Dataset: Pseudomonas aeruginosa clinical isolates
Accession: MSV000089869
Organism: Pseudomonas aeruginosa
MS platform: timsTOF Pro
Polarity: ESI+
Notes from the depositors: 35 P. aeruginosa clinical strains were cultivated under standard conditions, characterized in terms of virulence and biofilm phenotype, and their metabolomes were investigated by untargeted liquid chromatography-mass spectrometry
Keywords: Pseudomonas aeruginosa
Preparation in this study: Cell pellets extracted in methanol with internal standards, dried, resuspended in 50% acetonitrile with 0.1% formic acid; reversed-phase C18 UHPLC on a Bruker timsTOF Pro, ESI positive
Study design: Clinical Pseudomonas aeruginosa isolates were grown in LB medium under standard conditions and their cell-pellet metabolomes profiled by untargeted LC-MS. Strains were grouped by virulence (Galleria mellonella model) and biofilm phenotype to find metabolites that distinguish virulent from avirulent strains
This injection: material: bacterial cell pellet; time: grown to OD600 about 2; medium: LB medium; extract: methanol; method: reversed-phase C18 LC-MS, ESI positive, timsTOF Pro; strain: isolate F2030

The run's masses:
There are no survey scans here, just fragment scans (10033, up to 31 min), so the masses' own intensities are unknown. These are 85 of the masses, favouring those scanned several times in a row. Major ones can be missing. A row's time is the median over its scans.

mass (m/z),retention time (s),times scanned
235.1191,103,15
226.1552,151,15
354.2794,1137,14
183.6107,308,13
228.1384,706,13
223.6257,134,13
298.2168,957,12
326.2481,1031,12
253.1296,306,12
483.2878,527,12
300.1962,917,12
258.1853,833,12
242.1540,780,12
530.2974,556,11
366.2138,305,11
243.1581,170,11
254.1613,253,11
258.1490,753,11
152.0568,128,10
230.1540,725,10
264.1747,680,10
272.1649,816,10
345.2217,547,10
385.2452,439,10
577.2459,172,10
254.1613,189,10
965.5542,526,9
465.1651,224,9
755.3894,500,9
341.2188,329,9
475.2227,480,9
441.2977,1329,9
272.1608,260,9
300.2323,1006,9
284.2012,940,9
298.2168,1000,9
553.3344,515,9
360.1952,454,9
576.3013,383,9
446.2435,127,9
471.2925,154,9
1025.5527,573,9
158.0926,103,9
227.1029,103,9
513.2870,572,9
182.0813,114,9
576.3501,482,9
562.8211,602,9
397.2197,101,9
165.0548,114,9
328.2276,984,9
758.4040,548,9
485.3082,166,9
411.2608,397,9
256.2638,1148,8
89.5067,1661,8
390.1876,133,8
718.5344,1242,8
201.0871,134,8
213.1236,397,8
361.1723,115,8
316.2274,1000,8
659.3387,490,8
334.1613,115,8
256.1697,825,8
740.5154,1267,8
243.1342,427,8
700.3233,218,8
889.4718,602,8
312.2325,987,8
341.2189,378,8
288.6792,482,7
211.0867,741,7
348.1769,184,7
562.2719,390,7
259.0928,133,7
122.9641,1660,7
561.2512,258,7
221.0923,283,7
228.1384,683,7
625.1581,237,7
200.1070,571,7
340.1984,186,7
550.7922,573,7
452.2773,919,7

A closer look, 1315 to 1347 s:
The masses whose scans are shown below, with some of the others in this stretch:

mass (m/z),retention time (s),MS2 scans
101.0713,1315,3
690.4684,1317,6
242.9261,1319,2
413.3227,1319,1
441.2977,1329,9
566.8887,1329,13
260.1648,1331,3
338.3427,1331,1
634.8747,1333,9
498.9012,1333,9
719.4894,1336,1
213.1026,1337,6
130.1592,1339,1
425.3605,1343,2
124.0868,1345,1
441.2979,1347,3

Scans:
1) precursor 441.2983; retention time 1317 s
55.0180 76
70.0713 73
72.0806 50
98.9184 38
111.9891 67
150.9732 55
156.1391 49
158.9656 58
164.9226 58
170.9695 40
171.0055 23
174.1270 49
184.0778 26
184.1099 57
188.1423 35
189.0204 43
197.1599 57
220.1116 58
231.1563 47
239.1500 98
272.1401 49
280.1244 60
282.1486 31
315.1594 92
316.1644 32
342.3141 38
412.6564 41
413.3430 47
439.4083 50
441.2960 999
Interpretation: Ion formula probably C26H42NaO4+. This scan alone may not settle the call.

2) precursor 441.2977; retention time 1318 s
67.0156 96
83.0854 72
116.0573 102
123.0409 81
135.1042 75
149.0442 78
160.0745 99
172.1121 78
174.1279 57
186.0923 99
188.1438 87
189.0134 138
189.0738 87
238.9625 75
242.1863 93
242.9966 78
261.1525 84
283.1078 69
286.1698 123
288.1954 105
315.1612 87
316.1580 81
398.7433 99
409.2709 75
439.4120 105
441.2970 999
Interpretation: Ion formula probably C26H42NaO4+. This scan alone may not settle the call.

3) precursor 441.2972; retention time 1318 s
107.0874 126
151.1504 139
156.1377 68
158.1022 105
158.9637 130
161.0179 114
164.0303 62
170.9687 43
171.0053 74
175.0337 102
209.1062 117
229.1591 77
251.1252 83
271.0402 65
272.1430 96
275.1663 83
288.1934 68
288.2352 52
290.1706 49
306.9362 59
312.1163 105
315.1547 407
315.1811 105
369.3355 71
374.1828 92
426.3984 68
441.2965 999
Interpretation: Ion formula probably C26H42NaO4+. This scan alone may not settle the call.

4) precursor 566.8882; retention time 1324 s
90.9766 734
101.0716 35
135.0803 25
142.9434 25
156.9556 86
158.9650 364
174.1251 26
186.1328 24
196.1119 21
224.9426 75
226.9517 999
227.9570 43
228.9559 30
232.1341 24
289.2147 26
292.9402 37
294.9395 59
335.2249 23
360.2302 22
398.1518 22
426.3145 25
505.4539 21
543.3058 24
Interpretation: Likely salt cluster ion.

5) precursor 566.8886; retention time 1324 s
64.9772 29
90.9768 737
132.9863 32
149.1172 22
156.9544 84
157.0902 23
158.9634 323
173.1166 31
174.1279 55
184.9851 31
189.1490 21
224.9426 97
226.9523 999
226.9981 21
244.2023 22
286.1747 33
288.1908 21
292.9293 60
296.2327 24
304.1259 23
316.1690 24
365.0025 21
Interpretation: Likely salt cluster ion.

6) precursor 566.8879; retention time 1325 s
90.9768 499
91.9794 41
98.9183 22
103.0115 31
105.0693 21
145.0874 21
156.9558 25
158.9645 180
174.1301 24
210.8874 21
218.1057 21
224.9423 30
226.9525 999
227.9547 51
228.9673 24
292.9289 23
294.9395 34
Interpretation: Likely salt cluster ion.

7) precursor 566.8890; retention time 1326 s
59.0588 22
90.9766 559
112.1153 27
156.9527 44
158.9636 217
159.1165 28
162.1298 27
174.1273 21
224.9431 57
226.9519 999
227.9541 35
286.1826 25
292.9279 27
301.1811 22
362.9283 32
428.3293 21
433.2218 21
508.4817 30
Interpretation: Likely salt cluster ion.

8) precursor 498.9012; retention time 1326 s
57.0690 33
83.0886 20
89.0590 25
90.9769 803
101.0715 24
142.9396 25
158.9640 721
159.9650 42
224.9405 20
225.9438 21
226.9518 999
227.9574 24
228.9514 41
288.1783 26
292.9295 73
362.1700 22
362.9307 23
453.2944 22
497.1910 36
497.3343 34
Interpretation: Likely salt cluster ion.

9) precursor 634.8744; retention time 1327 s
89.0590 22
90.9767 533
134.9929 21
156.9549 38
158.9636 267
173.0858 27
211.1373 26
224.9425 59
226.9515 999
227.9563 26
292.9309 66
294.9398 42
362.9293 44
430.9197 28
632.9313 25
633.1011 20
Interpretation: Likely salt cluster ion.

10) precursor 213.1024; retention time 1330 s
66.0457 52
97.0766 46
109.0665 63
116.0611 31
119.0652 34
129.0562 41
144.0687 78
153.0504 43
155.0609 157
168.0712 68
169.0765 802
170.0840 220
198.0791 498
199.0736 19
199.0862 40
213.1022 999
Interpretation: C13H12N2O, [M+H]+: Harmine or an isomer (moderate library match). COc1ccc2c(c1)[nH]c1c(C)nccc12.
Peak formulas, by exact mass: 155.0609 C10H7N2+ (C3H6O lost) | 169.0765 C11H9N2+ (C2H4O lost) | 170.0840 C11H10N2+• | 198.0791 C12H10N2O+• | 213.1022 C13H13N2O+ precursor

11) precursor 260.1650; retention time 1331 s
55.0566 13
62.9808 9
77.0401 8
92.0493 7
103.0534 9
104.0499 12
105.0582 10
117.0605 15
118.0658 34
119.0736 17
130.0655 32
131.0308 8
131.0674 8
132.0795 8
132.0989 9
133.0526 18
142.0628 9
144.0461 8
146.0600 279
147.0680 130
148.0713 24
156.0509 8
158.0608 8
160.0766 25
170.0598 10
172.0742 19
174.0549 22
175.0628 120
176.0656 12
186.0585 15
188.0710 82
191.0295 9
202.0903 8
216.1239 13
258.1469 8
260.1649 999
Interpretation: Level 3: C16H21NO2 | [M+H]+ | 2-heptyl-3-hydroxy-4(1H)-Quinolone or isomer | c1(O)c(CCCCCCC)[nH]c2ccccc2c1=O. Compound class: Organoheterocyclic compounds / Quinolines and derivatives.
Peak formulas, by exact mass: 103.0534 C8H7+ | 104.0499 C7H6N+ | 118.0658 C8H8N+ | 130.0655 C9H8N+ | 146.0600 C9H8NO+ | 147.0680 C9H9NO+• | 160.0766 C10H10NO+ | 174.0549 C10H8NO2+ (C6H14 lost) | 175.0628 C10H9NO2+• | 188.0710 C11H10NO2+ (C5H12 lost) | 260.1649 C16H22NO2+ precursor

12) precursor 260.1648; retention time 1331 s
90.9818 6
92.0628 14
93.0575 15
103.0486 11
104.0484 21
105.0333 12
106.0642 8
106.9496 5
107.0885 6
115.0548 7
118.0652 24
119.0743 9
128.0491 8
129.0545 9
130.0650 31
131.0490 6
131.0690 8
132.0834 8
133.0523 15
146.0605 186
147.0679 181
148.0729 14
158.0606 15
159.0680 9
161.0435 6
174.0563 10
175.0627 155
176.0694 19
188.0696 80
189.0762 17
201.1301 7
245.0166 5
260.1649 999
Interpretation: C16H21NO2, [M+H]+: 2-heptyl-3-hydroxy-4(1H)-Quinolone or an isomer (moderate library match). C(CCCCCC)c1[nH]c2ccccc2c(=O)c1O.
Peak formulas, by exact mass: 118.0652 C8H8N+ | 130.0650 C9H8N+ | 146.0605 C9H8NO+ | 147.0679 C9H9NO+• | 175.0627 C10H9NO2+• | 260.1649 C16H22NO2+ precursor

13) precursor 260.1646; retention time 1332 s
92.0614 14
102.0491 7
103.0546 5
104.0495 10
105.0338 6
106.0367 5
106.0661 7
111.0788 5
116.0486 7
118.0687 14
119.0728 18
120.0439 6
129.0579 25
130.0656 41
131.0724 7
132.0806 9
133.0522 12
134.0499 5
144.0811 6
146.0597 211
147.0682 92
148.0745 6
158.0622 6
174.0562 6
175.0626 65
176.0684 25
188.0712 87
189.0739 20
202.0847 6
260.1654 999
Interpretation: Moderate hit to 2-heptyl-3-hydroxy-4(1H)-Quinolone, Oc1c(CCCCCCC)[nH]c2ccccc2c1=O; C16H21NO2 as [M+H]+. The formula is firmer than the structure.
Peak formulas, by exact mass: 104.0495 C7H6N+ | 130.0656 C9H8N+ | 146.0597 C9H8NO+ | 147.0682 C9H9NO+• | 175.0626 C10H9NO2+• | 188.0712 C11H10NO2+ (C5H12 lost) | 260.1654 C16H22NO2+ precursor

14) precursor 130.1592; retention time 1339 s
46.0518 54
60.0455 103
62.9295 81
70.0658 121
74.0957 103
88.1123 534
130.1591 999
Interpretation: Composition C8H20N+; not identified further. Class: Organonitrogen compounds.
Peak formulas, by exact mass: 74.0957 C4H12N+ (C4H8 lost) | 88.1123 C5H14N+ (C3H6 lost) | 130.1591 C8H20N+ precursor

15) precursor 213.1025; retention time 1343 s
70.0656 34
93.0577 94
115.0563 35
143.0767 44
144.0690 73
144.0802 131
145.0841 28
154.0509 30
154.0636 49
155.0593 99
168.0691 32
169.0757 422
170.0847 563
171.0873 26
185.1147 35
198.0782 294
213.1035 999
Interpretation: C13H12N2O, seen as [M+H]+. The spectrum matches Harmine, COc1ccc2c(c1)[nH]c1c(C)nccc12 (MSI level 2).
Peak formulas, by exact mass: 93.0577 C6H7N+• | 144.0802 C10H10N+ (C3H3NO lost) | 169.0757 C11H9N2+ (C2H4O lost) | 170.0847 C11H10N2+• | 198.0782 C12H10N2O+• | 213.1035 C13H13N2O+ precursor

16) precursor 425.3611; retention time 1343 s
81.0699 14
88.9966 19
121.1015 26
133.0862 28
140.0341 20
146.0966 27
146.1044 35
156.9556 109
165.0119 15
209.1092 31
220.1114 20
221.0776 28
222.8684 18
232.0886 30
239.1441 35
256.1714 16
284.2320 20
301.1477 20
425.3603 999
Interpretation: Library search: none. No formula scored well. Small ions: 146.0966 C10H12N+, 140.0341 C6H6NO3+, 133.0862 C6H13O3+, 121.1015 C9H13+, 81.0699 C6H9+. Often a marker: 133.0862 (polyethylene glycol unit); isomers are possible.

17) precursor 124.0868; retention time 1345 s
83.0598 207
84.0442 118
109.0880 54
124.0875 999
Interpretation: Composition C6H10N3+; not identified further.
Peak formulas, by exact mass: 83.0598 C4H7N2+ (C2H3N lost) | 124.0875 C6H10N3+ precursor

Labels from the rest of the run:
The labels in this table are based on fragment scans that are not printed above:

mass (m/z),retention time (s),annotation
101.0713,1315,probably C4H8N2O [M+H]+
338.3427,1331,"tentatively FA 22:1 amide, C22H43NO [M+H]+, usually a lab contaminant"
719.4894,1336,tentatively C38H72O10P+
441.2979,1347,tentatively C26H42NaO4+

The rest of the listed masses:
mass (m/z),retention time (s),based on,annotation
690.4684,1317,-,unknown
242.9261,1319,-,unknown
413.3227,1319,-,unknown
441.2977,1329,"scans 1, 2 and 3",tentatively C26H42NaO4+
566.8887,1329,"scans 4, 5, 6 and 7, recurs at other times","probably a salt cluster ion (perhaps background, or a peak's tail)"
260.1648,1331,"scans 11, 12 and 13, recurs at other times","tentatively 2-heptyl-3-hydroxy-4(1H)-Quinolone or an isomer, C16H21NO2 [M+H]+ (perhaps background, or a peak's tail)"
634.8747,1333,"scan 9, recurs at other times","probably a salt cluster ion (perhaps background, or a peak's tail)"
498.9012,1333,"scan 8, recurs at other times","probably a salt cluster ion (perhaps background, or a peak's tail)"
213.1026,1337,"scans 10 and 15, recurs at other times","putatively Harmine, C13H12N2O [M+H]+ (perhaps background, or a peak's tail)"
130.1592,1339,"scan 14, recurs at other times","C8H20N+ (perhaps background, or a peak's tail)"
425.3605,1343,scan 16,unknown
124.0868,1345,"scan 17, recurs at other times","C6H10N3+ (perhaps background, or a peak's tail)"